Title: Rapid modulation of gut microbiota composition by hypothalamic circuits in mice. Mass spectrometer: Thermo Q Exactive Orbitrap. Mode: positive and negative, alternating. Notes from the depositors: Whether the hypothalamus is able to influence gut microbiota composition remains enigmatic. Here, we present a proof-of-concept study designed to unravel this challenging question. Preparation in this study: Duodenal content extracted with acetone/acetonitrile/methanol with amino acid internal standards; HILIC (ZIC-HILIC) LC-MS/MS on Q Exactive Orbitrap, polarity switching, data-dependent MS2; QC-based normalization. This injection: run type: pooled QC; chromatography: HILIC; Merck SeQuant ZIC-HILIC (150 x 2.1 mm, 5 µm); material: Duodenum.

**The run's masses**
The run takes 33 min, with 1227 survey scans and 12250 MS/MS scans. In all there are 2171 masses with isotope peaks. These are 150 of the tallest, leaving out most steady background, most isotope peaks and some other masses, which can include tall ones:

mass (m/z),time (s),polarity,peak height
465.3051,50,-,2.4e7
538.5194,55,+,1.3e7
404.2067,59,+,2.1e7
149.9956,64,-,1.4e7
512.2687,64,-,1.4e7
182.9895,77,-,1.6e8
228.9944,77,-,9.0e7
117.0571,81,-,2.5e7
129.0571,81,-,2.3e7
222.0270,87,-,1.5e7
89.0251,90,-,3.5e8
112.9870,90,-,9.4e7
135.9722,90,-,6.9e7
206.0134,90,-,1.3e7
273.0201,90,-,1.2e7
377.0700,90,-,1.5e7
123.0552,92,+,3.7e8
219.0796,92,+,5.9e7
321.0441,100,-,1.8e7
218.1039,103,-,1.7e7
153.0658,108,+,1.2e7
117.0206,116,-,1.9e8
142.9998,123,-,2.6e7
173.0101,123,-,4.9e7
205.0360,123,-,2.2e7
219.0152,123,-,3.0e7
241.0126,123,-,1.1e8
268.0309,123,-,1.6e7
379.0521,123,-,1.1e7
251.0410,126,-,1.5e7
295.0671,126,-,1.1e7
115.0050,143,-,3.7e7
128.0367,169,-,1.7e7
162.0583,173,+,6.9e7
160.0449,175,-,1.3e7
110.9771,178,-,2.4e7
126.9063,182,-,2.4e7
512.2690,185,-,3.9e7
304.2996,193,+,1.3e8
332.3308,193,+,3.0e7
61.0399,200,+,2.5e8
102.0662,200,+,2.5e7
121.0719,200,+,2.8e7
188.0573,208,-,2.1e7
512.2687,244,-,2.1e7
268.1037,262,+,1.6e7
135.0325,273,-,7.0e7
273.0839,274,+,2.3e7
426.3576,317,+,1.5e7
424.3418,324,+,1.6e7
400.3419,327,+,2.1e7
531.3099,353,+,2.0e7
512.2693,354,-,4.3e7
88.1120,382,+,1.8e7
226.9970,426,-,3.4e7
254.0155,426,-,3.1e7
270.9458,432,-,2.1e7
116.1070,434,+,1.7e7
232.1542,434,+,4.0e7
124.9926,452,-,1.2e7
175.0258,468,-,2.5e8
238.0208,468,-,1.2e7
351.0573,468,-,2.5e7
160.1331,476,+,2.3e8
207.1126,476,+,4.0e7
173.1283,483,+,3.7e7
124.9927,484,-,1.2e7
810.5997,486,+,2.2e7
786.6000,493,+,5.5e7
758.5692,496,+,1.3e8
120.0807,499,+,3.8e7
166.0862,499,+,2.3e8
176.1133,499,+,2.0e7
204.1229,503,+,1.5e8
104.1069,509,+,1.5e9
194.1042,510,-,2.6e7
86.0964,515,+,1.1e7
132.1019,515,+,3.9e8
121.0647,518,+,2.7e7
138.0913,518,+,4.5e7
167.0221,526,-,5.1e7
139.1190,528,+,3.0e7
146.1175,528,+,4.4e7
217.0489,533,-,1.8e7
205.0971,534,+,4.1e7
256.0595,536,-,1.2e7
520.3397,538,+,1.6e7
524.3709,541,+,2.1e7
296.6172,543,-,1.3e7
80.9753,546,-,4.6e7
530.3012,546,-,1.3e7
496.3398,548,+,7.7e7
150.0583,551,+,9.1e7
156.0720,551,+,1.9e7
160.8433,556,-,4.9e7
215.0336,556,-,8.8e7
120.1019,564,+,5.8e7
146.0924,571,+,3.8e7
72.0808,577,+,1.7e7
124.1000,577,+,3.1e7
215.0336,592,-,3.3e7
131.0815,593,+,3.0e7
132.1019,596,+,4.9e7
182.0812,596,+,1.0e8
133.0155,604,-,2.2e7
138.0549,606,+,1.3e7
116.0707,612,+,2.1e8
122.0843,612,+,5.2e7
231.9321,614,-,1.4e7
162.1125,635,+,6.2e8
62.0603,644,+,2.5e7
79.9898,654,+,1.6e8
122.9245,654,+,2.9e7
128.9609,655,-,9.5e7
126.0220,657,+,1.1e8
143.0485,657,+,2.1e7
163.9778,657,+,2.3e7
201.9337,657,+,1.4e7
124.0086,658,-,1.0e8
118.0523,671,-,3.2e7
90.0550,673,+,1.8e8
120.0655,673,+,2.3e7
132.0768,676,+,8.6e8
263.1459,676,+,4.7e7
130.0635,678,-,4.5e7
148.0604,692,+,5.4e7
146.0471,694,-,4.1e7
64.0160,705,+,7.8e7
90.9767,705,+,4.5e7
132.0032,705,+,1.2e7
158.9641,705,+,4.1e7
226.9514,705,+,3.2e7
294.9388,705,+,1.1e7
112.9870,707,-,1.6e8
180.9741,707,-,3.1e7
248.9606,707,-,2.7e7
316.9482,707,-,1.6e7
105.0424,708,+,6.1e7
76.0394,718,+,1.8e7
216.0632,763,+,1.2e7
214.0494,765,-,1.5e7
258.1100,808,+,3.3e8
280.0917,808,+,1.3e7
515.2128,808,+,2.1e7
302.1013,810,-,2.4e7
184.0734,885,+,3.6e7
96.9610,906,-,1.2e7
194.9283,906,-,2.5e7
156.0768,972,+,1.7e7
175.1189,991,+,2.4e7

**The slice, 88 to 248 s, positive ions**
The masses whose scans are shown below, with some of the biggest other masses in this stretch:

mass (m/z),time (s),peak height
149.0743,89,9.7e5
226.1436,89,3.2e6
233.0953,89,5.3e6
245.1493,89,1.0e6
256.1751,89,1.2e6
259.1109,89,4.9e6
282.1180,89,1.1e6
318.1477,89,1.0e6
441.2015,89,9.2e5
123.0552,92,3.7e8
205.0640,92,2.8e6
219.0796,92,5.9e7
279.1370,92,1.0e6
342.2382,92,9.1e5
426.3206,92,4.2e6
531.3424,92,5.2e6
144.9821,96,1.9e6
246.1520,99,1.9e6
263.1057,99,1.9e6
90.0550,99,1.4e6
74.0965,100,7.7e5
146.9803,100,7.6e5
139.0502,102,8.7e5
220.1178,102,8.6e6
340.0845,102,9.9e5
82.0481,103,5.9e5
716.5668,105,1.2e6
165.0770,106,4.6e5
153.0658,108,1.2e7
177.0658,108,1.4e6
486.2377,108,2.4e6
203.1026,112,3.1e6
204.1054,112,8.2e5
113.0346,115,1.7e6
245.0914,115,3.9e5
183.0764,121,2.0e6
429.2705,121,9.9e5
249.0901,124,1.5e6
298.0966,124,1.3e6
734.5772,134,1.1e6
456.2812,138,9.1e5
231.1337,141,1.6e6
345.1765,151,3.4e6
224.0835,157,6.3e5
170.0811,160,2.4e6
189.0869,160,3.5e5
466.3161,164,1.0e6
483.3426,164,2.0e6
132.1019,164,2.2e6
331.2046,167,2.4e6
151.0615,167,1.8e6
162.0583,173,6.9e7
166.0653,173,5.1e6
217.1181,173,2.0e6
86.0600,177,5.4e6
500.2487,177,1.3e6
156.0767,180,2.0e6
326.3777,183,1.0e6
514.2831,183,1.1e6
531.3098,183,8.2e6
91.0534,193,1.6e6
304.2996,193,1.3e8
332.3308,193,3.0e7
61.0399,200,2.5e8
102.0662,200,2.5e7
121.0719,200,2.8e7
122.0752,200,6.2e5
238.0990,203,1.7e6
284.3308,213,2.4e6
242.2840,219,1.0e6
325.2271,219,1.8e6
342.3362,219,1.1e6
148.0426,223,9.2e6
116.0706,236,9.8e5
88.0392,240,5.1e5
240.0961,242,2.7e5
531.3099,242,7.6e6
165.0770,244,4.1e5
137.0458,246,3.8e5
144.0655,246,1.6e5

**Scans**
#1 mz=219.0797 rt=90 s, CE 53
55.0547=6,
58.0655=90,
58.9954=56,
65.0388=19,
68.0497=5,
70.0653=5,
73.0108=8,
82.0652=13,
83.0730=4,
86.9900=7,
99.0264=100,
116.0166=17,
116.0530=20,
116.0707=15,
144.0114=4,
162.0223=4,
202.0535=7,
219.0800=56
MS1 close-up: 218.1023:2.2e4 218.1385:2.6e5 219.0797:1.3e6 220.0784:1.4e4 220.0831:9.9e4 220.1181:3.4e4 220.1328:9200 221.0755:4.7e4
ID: Composition C8H15N2O3S+; not identified further. Estimated probability 1.00. Likely class: Carboxylic acids and derivatives.
Peaks: m/z 55.0547 C4H7+ | m/z 58.0655 C3H8N+ | m/z 58.9954 C2H3S+ | m/z 65.0388 C5H5+ | m/z 68.0497 C4H6N+ | m/z 70.0653 C4H8N+ | m/z 73.0108 C3H5S+ | m/z 82.0652 C5H8N+ | m/z 86.9900 C3H3OS+ | m/z 99.0264 C5H7S+ | m/z 116.0166 C4H6NOS+ | m/z 116.0530 C5H10NS+ | m/z 116.0707 C5H10NO2+ | m/z 202.0535 C8H12NO3S+ (NH3 lost) | m/z 219.0800 C8H15N2O3S+ precursor

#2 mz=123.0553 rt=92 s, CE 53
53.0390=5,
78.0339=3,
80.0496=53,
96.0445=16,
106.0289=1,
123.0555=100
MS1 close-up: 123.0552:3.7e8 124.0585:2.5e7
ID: Putatively Nicotinamide (C6H6N2O, [M+H]+): NC(=O)c1cccnc1. Class: Organoheterocyclic compounds / Pyridines and derivatives.
Peaks: m/z 53.0390 C4H5+ (C2H2N2O lost) | m/z 78.0339 C5H4N+ (CH3NO lost) | m/z 80.0496 C5H6N+ (HNCO lost) | m/z 96.0445 C5H6NO+ (HCN lost) | m/z 106.0289 C6H4NO+ (NH3 lost) | m/z 123.0555 C6H7N2O+ precursor

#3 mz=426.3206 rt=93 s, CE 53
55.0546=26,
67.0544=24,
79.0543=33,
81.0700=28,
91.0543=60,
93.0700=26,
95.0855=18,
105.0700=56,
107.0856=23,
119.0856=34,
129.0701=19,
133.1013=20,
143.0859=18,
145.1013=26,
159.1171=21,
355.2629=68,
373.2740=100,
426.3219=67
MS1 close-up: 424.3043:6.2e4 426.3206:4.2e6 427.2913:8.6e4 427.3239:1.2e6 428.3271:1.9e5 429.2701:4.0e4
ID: Level 2: cholic acid | C24H40O5 | [M+NH4]+ | CC(CCC(=O)O)C1CCC2C3C(O)CC4CC(O)CCC4(C)C3CC(O)C12C. Belongs to Lipids and lipid-like molecules > Steroids and steroid derivatives.
Peaks: m/z 55.0546 C4H7+ | m/z 67.0544 C5H7+ | m/z 79.0543 C6H7+ | m/z 81.0700 C6H9+ | m/z 91.0543 C7H7+ | m/z 93.0700 C7H9+ | m/z 95.0855 C7H11+ | m/z 105.0700 C8H9+ | m/z 107.0856 C8H11+ | m/z 119.0856 C9H11+ | m/z 129.0701 C10H9+ | m/z 133.1013 C10H13+ | m/z 143.0859 C11H11+ | m/z 145.1013 C11H13+ | m/z 159.1171 C12H15+ | m/z 355.2629 C24H35O2+ | m/z 373.2740 C24H37O3+ (2 H2O + NH3 lost) | m/z 426.3219 C24H44NO5+ precursor

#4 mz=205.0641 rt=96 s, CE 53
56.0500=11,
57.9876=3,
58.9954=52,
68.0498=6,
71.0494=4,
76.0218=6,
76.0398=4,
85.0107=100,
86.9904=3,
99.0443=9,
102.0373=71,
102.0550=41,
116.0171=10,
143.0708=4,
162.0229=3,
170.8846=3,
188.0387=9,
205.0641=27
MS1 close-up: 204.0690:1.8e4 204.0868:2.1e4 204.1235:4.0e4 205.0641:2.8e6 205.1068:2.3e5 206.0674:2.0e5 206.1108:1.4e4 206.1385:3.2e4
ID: Composition C7H13N2O3S+; not identified further. Estimated probability 1.00. Likely class: Carboxylic acids and derivatives.
Peaks: m/z 56.0500 C3H6N+ | m/z 58.9954 C2H3S+ | m/z 68.0498 C4H6N+ | m/z 76.0218 C2H6NS+ | m/z 76.0398 C2H6NO2+ | m/z 85.0107 C4H5S+ | m/z 99.0443 C5H7O2+ | m/z 102.0373 C4H8NS+ | m/z 102.0550 C4H8NO2+ | m/z 116.0171 C4H6NOS+ (C3H7NO2 lost) | m/z 143.0708 C7H11O3+ (H2N2S lost) | m/z 188.0387 C7H10NO3S+ (NH3 lost) | m/z 205.0641 C7H13N2O3S+ precursor

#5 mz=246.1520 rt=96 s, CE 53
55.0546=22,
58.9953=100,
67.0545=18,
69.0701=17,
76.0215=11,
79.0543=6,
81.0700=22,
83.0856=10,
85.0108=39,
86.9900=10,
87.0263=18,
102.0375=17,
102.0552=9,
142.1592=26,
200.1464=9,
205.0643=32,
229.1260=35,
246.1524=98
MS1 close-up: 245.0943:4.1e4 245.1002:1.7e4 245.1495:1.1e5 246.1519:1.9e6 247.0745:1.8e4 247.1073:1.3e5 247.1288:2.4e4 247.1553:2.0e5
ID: Composition C12H24NO2S+; not identified further. Estimated probability 0.95. Likely class: Carboxylic acids and derivatives.
Peaks: m/z 55.0546 C4H7+ | m/z 58.9953 C2H3S+ | m/z 67.0545 C5H7+ | m/z 69.0701 C5H9+ | m/z 76.0215 C2H6NS+ | m/z 79.0543 C6H7+ | m/z 81.0700 C6H9+ | m/z 83.0856 C6H11+ | m/z 85.0108 C4H5S+ | m/z 86.9900 C3H3OS+ | m/z 87.0263 C4H7S+ | m/z 102.0375 C4H8NS+ | m/z 102.0552 C4H8NO2+ | m/z 142.1592 C9H20N+ | m/z 200.1464 C11H22NS+ (CH2O2 lost) | m/z 229.1260 C12H21O2S+ (NH3 lost) | m/z 246.1524 C12H24NO2S+ precursor

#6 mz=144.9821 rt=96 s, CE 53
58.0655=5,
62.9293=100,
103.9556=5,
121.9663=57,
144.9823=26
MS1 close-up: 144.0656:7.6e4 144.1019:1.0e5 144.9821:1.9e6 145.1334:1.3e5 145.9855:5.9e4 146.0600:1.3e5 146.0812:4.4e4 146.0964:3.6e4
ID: Reads as inorganic or metal-containing ion. Estimated probability 0.80.

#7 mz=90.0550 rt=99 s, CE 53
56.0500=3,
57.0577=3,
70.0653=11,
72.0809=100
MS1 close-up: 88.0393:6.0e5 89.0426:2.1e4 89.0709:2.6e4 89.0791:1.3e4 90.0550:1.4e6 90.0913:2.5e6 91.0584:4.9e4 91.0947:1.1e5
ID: Composition C3H8NO2+; not identified further. Possibly formed in the source. Much of the strong signal is not assigned to this ion. The spectrum may be mixed.

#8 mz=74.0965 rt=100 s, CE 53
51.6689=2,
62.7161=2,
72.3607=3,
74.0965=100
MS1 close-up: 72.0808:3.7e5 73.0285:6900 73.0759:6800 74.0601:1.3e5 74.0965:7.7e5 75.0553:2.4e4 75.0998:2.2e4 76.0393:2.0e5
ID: Composition C4H12N+; not identified further. This scan alone may not settle the call.

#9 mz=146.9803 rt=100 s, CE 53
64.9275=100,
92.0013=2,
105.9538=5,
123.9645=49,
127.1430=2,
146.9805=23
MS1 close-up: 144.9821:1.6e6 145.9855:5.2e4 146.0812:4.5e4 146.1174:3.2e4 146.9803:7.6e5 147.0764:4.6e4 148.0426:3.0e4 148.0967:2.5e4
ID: Reads as inorganic or metal-containing ion. Estimated probability 0.80.

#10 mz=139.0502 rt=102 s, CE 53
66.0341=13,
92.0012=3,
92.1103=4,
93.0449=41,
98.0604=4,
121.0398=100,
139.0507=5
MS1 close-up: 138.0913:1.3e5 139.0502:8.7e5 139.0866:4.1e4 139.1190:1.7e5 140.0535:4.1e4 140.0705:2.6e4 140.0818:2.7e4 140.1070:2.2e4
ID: Likely Urocanic acid, O=C(O)C=Cc1cnc[nH]1 or a close isomer (C6H6N2O2, [M+H]+). Estimated probability 0.73. Likely class: Azoles.
Peaks: m/z 66.0341 C4H4N+ (C2H3NO2 lost) | m/z 93.0449 C5H5N2+ (CH2O2 lost) | m/z 121.0398 C6H5N2O+ (H2O lost) | m/z 139.0507 C6H7N2O2+ precursor
Possible structures for C6H6N2O2 [M+H]+ (probability): 39% Urocanic acid, O=C(O)C=Cc1cnc[nH]1 | 61% other

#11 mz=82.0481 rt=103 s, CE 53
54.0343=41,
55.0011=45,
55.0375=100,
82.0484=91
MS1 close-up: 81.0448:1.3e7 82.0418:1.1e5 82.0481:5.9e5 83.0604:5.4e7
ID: Composition C4H5N2+; not identified further. The selected precursor is its M+1 isotope peak.

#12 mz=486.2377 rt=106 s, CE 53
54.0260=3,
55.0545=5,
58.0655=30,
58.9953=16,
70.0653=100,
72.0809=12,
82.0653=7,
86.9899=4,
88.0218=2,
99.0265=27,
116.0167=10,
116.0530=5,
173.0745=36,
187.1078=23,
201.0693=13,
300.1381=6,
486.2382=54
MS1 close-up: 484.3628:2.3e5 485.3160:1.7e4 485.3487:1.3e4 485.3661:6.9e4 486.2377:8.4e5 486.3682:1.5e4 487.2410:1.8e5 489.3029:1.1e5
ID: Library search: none. No confident formula.

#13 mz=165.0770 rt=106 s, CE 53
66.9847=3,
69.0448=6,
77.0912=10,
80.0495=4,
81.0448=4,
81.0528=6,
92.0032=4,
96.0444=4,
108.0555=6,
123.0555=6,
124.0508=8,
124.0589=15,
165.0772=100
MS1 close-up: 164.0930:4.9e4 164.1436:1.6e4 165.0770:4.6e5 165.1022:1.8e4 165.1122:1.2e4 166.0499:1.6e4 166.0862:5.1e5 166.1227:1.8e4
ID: Composition C7H9N4O+; not identified further. This scan alone may not settle the call.

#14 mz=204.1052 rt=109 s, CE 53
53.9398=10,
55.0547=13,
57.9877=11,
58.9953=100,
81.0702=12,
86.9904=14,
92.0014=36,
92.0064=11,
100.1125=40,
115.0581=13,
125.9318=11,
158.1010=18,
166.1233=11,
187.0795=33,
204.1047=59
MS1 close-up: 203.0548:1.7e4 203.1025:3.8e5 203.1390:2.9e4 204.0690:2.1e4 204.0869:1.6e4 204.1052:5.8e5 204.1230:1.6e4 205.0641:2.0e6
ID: C9H18NO2S+; most likely C9H17NO2S as [M+H]+. No structure assigned. Estimated probability 0.98. Likely class: Carboxylic acids and derivatives.
Peaks: m/z 55.0547 C4H7+ | m/z 58.9953 C2H3S+ | m/z 81.0702 C6H9+ | m/z 86.9904 C3H3OS+ | m/z 100.1125 C6H14N+ | m/z 115.0581 C6H11S+ (C3H7NO2 lost) | m/z 187.0795 C9H15O2S+ (NH3 lost) | m/z 204.1047 C9H18NO2S+ precursor
Possible structures for C9H17NO2S [M+H]+ (probability): 28% 2-pentyl-1,3-thiazolidine-4-carboxylic acid, CCCCCC1NC(C(=O)O)CS1 | 7% 2-pentan-2-yl-1,3-thiazolidine-4-carboxylic acid, CCCC(C)C1NC(C(=O)O)CS1 | 65% other

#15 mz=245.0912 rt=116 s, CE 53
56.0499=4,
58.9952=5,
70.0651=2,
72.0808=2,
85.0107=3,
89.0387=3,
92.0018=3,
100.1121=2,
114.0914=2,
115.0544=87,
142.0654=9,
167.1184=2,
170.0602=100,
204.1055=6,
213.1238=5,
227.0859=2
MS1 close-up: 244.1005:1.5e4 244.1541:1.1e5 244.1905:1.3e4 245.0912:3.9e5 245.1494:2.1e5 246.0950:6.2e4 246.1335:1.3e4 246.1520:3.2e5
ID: C13H13N2O3+; most likely C13H12N2O3 as [M+H]+. No structure assigned. Estimated probability 0.94.
Peaks: m/z 115.0544 C9H7+ | m/z 142.0654 C10H8N+ | m/z 170.0602 C11H8NO+ (C2H5NO2 lost)
Possible structures for C13H12N2O3 [M+H]+ (probability): 21% 2-[3-(1H-indol-2-yl)prop-2-enoylamino]acetic acid, O=C(O)CNC(=O)C=Cc1cc2ccccc2[nH]1 | 18% Indolyl-3-acryloylglycine, O=C(O)CNC(=O)C=Cc1c[nH]c2ccccc12 | 61% other

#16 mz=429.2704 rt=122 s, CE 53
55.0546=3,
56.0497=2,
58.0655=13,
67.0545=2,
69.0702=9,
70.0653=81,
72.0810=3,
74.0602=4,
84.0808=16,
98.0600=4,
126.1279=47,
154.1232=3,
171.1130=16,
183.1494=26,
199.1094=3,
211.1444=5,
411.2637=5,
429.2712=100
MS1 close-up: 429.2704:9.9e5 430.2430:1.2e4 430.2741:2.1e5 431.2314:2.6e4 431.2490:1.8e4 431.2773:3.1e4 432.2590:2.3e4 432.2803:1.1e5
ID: Level 4: C20H36N4O6 | [M+H]+.
Peaks: m/z 55.0546 C4H7+ | m/z 58.0655 C3H8N+ | m/z 69.0702 C5H9+ | m/z 70.0653 C4H8N+ | m/z 72.0810 C4H10N+ | m/z 74.0602 C3H8NO+ | m/z 84.0808 C5H10N+ | m/z 98.0600 C5H8NO+ | m/z 126.1279 C8H16N+ | m/z 171.1130 C8H15N2O2+ | m/z 183.1494 C10H19N2O+ | m/z 211.1444 C11H19N2O2+ | m/z 429.2712 C20H37N4O6+ precursor

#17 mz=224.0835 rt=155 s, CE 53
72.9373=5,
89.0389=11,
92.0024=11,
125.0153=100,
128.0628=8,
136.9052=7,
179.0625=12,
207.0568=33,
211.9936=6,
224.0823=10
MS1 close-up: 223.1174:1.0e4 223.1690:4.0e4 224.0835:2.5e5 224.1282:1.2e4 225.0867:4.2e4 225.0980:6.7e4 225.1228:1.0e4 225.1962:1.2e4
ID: Composition C12H15ClNO+; not identified further. Estimated probability 0.96. Likely class: Benzene and substituted derivatives.
Peaks: m/z 89.0389 C7H5+ | m/z 125.0153 C7H6Cl+ (C5H9NO lost) | m/z 179.0625 C11H12Cl+ (CH3NO lost) | m/z 207.0568 C12H12ClO+ (NH3 lost) | m/z 224.0823 C12H15ClNO+ precursor

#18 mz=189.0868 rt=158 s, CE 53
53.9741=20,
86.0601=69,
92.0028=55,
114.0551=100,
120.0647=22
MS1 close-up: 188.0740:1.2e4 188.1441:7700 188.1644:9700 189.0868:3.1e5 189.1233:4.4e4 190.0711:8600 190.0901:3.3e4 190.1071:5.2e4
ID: C7H13N2O4+; most likely C7H12N2O4 as [M+H]+. No structure assigned. Estimated probability 0.96. Likely class: Carboxylic acids and derivatives.
Peaks: m/z 86.0601 C4H8NO+ | m/z 114.0551 C5H8NO2+ (C2H5NO2 lost) | m/z 120.0647 C4H10NO3+ (C3H3NO lost)
Possible structures for C7H12N2O4 [M+H]+ (probability): 16% 2-[[(2R)-2-acetamidopropanoyl]amino]acetic acid, CC(=O)NC(C)C(=O)NCC(=O)O | 84% other

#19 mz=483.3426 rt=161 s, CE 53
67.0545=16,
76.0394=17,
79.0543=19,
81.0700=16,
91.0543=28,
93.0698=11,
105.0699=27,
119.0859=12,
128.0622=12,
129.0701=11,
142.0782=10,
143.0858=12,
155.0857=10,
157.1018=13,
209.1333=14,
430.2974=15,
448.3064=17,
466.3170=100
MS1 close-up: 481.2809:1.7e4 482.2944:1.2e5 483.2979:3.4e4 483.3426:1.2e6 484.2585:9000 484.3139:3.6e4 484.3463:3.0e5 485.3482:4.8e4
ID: Likely glycocholic acid, CC(CCC(=O)NCC(=O)O)C1CCC2C3C(O)CC4CC(O)CCC4(C)C3CC(O)C12C or a close isomer (C26H43NO6, [M+NH4]+). Estimated probability 0.82. Likely class: Steroids and steroid derivatives.
Peaks: m/z 67.0545 C5H7+ | m/z 76.0394 C2H6NO2+ | m/z 79.0543 C6H7+ | m/z 81.0700 C6H9+ | m/z 91.0543 C7H7+ | m/z 93.0698 C7H9+ | m/z 105.0699 C8H9+ | m/z 119.0859 C9H11+ | m/z 128.0622 C10H8+• | m/z 129.0701 C10H9+ | m/z 142.0782 C11H10+• | m/z 143.0858 C11H11+ | m/z 155.0857 C12H11+ | m/z 157.1018 C12H13+ | m/z 209.1333 C16H17+ | m/z 448.3064 C26H42NO5+ (H2O + NH3 lost) | m/z 466.3170 C26H44NO6+ (NH3 lost)
Possible structures for C26H43NO6 [M+NH4]+ (probability): 16% glycocholic acid, CC(CCC(=O)NCC(=O)O)C1CCC2C3C(O)CC4CC(O)CCC4(C)C3CC(O)C12C | 15% CC(CCC(=O)O)C1CCC2C3C(O)CC4CC(NCC(=O)O)CCC4(C)C3CC(O)C12C | 3% glycohyocholic acid, CC(CCC(=O)NCC(=O)O)C1CCC2C3C(O)C(O)C4CC(O)CCC4(C)C3CCC12C | 66% other

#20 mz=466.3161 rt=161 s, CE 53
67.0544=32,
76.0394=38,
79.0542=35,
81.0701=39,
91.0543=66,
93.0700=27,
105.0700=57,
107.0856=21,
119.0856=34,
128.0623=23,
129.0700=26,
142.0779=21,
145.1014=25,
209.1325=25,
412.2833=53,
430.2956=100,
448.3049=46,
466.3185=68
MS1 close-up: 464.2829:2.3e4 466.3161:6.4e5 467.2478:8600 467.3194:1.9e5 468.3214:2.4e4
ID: Comes out with scan 19, and together they fit one molecule, C26H43NO6, as [M+NH4]+ there and [M+H]+ here. Formula C26H43NO6, ion [M+H]+. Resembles glycocholic acid (CC(CCC(=O)NCC(=O)O)C1CCC2C3C(O)CC4CC(O)CCC4(C)C3CC(O)C12C) but not peak for peak; possibly an isomer. (Steroids and steroid derivatives).
Peaks: m/z 67.0544 C5H7+ | m/z 76.0394 C2H6NO2+ | m/z 79.0542 C6H7+ | m/z 81.0701 C6H9+ | m/z 91.0543 C7H7+ | m/z 93.0700 C7H9+ | m/z 105.0700 C8H9+ | m/z 107.0856 C8H11+ | m/z 119.0856 C9H11+ | m/z 145.1014 C11H13+ | m/z 209.1325 C16H17+ | m/z 412.2833 C23H40O6+• | m/z 430.2956 C26H40NO4+ (2 H2O lost) | m/z 466.3185 C26H44NO6+ precursor

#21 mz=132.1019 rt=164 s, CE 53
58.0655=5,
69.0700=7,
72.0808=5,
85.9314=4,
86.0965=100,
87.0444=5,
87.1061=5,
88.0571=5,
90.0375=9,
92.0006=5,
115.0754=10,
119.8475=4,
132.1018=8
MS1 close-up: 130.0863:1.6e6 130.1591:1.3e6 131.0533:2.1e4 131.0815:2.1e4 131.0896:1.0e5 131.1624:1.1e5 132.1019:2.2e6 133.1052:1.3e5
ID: C6H14NO2+; most likely C6H13NO2 as [M+H]+. No structure assigned. Estimated probability 0.83.
Peaks: m/z 58.0655 C3H8N+ (C3H6O2 lost) | m/z 69.0700 C5H9+ (CH5NO2 lost) | m/z 72.0808 C4H10N+ (C2H4O2 lost) | m/z 86.0965 C5H12N+ (CH2O2 lost) | m/z 87.0444 C4H7O2+ (C2H7N lost) | m/z 115.0754 C6H11O2+ (NH3 lost) | m/z 132.1018 C6H14NO2+ precursor
Possible structures for C6H13NO2 [M+H]+ (probability): 7% Isoleucine, CCC(C)C(N)C(=O)O | 6% Leucine, CC(C)CC(N)C(=O)O | 87% other

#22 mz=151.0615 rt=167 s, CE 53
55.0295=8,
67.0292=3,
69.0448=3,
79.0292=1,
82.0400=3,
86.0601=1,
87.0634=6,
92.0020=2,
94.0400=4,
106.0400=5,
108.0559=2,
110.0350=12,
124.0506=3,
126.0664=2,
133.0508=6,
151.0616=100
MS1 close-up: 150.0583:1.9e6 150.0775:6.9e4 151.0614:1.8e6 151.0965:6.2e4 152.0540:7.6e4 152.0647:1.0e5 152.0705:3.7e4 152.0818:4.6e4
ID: Composition C6H7N4O+; not identified further. Estimated probability 1.00. Likely class: Imidazopyrimidines.
Peaks: m/z 55.0295 C2H3N2+ (C4H4N2O lost) | m/z 67.0292 C3H3N2+ (C3H4N2O lost) | m/z 69.0448 C3H5N2+ (C3H2N2O lost) | m/z 79.0292 C4H3N2+ (C2H4N2O lost) | m/z 82.0400 C3H4N3+ (C3H3NO lost) | m/z 94.0400 C4H4N3+ (C2H3NO lost) | m/z 106.0400 C5H4N3+ (CH3NO lost) | m/z 108.0559 C5H6N3+ (HNCO lost) | m/z 110.0350 C4H4N3O+ (C2H3N lost) | m/z 124.0506 C5H6N3O+ (HCN lost) | m/z 133.0508 C6H5N4+ (H2O lost) | m/z 151.0616 C6H7N4O+ precursor

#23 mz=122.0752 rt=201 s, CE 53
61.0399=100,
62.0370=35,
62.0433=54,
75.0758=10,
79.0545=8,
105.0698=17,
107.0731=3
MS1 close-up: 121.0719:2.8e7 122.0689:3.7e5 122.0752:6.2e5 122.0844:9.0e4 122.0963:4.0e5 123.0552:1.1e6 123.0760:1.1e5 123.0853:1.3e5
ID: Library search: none. No confident formula. The spectrum may be mixed.

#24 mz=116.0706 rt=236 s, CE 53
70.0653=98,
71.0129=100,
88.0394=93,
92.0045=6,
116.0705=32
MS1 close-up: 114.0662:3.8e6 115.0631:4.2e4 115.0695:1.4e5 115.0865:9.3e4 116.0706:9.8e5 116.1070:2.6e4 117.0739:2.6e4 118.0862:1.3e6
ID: C5H10NO2+; most likely C5H9NO2 as [M+H]+. No structure assigned. Estimated probability 0.97.
Peaks: m/z 70.0653 C4H8N+ (CH2O2 lost) | m/z 71.0129 C3H3O2+ (C2H7N lost) | m/z 88.0394 C3H6NO2+ (C2H4 lost) | m/z 116.0705 C5H10NO2+ precursor

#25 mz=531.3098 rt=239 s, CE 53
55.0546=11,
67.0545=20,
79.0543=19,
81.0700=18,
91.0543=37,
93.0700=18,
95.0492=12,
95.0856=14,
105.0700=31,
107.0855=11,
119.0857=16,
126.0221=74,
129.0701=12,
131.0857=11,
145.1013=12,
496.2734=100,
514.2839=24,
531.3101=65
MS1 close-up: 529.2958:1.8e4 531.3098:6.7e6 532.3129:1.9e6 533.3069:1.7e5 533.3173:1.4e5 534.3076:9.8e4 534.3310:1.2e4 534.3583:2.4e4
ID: Formula C26H43NO7S ([M+NH4]+), rings plus double bonds: 6. No structure assigned.
Peaks: m/z 55.0546 C4H7+ | m/z 67.0545 C5H7+ | m/z 79.0543 C6H7+ | m/z 81.0700 C6H9+ | m/z 91.0543 C7H7+ | m/z 93.0700 C7H9+ | m/z 95.0492 C6H7O+ | m/z 95.0856 C7H11+ | m/z 105.0700 C8H9+ | m/z 107.0855 C8H11+ | m/z 119.0857 C9H11+ | m/z 126.0221 C2H8NO3S+ | m/z 129.0701 C10H9+ | m/z 131.0857 C10H11+ | m/z 145.1013 C11H13+ | m/z 496.2734 C26H42NO6S+ (H2O + NH3 lost) | m/z 514.2839 C26H44NO7S+ (NH3 lost) | m/z 531.3101 C26H47N2O7S+ precursor

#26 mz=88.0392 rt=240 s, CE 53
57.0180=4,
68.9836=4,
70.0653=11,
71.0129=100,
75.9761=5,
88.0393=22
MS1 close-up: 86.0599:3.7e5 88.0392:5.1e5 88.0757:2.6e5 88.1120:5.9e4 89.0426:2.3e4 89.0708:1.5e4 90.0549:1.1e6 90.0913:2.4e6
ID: Composition C3H6NO2+; not identified further. Estimated probability 1.00.
Peaks: m/z 71.0129 C3H3O2+ (NH3 lost) | m/z 88.0393 C3H6NO2+ precursor

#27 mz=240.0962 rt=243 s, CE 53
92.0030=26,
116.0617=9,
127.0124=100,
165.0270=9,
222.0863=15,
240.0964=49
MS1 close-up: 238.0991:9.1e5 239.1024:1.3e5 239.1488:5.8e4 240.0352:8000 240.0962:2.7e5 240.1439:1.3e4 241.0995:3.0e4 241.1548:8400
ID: Composition C13H17ClNO+; not identified further. The selected precursor is its M+2 isotope peak.

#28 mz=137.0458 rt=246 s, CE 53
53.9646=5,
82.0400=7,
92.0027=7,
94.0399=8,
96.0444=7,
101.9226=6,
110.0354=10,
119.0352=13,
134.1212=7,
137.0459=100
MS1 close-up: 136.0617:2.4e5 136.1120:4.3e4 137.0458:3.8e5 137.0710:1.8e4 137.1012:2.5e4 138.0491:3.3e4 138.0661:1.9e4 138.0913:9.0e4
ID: C5H5N4O+; most likely C5H4N4O as [M+H]+. No structure assigned. Estimated probability 0.97.
Peaks: m/z 82.0400 C3H4N3+ (C2HNO lost) | m/z 94.0399 C4H4N3+ (HNCO lost) | m/z 110.0354 C4H4N3O+ (HCN lost) | m/z 119.0352 C5H3N4+ (H2O lost) | m/z 137.0459 C5H5N4O+ precursor
Possible structures for C5H4N4O [M+H]+ (probability): 30% Hypoxanthine, Oc1ncnc2nc[nH]c12 | 4% Allopurinol, Oc1ncnc2n[nH]cc12 | 66% other

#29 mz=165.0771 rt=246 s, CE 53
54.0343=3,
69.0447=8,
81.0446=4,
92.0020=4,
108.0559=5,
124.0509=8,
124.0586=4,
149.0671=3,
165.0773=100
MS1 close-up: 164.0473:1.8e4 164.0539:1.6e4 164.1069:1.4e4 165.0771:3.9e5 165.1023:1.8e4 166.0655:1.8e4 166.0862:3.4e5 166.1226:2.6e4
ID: Composition C7H9N4O+; not identified further. Estimated probability 1.00.
Peaks: m/z 54.0343 C3H4N+ | m/z 69.0447 C3H5N2+ (C4H4N2O lost) | m/z 81.0446 C4H5N2+ (C3H4N2O lost) | m/z 108.0559 C5H6N3+ (C2H3NO lost) | m/z 124.0509 C5H6N3O+ (C2H3N lost) | m/z 165.0773 C7H9N4O+ precursor

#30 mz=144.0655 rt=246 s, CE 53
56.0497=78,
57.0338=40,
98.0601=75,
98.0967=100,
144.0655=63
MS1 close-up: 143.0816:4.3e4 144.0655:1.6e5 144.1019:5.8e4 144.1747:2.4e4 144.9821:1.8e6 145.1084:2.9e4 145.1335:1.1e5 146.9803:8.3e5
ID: Composition C6H10NO3+; not identified further. Estimated probability 0.99.
Peaks: m/z 56.0497 C3H6N+ (C3H4O3 lost) | m/z 57.0338 C3H5O+ (C3H5NO2 lost) | m/z 98.0601 C5H8NO+ (CH2O2 lost) | m/z 144.0655 C6H10NO3+ precursor

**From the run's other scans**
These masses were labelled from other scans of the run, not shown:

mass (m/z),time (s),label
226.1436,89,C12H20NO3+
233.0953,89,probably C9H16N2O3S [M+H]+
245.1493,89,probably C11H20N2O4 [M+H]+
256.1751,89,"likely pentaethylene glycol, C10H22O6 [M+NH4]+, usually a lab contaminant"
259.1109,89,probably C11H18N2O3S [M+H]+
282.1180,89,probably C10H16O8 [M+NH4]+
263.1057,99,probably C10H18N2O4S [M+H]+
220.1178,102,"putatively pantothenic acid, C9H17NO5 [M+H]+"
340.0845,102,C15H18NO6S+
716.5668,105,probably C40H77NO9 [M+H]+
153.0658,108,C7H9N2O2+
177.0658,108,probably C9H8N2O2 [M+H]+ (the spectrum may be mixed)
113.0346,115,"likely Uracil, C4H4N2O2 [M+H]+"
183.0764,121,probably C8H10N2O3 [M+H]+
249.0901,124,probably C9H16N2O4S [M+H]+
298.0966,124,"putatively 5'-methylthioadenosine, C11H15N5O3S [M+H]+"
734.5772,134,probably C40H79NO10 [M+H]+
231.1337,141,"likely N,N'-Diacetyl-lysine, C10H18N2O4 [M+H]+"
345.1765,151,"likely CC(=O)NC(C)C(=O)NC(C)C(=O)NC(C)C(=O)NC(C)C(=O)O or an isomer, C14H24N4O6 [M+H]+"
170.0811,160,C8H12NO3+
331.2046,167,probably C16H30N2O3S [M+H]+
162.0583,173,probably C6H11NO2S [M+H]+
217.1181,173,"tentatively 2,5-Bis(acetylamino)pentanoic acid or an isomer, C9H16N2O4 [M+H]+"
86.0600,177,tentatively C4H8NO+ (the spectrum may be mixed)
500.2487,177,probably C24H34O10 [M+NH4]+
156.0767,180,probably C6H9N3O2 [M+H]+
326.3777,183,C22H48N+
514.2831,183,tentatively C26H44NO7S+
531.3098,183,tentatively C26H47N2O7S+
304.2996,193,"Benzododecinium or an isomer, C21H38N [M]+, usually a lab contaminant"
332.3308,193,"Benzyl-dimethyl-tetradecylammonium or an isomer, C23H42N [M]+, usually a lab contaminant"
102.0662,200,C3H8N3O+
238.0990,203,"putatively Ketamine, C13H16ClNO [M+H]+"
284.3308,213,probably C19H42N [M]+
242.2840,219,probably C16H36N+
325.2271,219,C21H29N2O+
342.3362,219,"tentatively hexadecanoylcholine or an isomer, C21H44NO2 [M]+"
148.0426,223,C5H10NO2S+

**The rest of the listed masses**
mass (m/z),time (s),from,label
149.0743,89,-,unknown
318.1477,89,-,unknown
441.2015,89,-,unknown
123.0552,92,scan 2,"putatively Nicotinamide, C6H6N2O [M+H]+"
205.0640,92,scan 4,C7H13N2O3S+
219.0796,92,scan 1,C8H15N2O3S+
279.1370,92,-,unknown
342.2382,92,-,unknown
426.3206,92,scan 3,"putatively cholic acid, C24H40O5 [M+NH4]+"
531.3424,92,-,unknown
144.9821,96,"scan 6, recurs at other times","probably an inorganic or metal-containing ion (perhaps background, or a peak's tail)"
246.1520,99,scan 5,C12H24NO2S+
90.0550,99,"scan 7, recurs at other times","probably C3H8NO2+ (the spectrum may be mixed) (perhaps background, or a peak's tail)"
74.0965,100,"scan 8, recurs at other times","probably C4H12N+ (perhaps background, or a peak's tail)"
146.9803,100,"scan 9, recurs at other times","probably an inorganic or metal-containing ion (perhaps background, or a peak's tail)"
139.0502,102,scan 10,"likely Urocanic acid or an isomer, C6H6N2O2 [M+H]+"
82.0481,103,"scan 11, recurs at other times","perhaps an isotope peak of C4H5N2+ (perhaps background, or a peak's tail)"
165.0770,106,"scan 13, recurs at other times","probably C7H9N4O+ (perhaps background, or a peak's tail)"
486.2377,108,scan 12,unknown
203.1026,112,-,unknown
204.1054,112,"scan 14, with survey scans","probably an isotope peak of 203.1026, and not the ion that its scan alone suggests"
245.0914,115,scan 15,probably C13H12N2O3 [M+H]+
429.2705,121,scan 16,probably C20H36N4O6 [M+H]+
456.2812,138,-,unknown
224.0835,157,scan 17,C12H15ClNO+
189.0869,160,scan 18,probably C7H12N2O4 [M+H]+
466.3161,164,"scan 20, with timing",probably [M+H]+ of the molecule that gives 483.3426 (likely glycocholic acid or an isomer)
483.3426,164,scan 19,"likely glycocholic acid or an isomer, C26H43NO6 [M+NH4]+"
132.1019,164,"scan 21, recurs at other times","probably C6H13NO2 [M+H]+ (perhaps background, or a peak's tail)"
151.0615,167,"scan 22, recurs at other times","C6H7N4O+ (perhaps background, or a peak's tail)"
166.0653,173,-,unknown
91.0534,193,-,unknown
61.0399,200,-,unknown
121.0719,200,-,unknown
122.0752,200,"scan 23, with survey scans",probably an isotope peak of 121.0719
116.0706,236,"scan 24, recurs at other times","probably C5H9NO2 [M+H]+ (perhaps background, or a peak's tail)"
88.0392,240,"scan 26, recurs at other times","C3H6NO2+ (perhaps background, or a peak's tail)"
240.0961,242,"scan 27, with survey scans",probably an isotope peak of 238.0991
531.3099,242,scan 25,probably C26H43NO7S [M+NH4]+
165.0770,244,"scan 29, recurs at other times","C7H9N4O+ (perhaps background, or a peak's tail)"
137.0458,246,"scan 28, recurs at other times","probably C5H4N4O [M+H]+ (perhaps background, or a peak's tail)"
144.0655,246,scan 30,C6H10NO3+

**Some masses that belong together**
- At 164 s, 2 masses probably come from one molecule, likely glycocholic acid or an isomer (C26H43NO6): 483.3426 [M+NH4]+ and 466.3161 [M+H]+.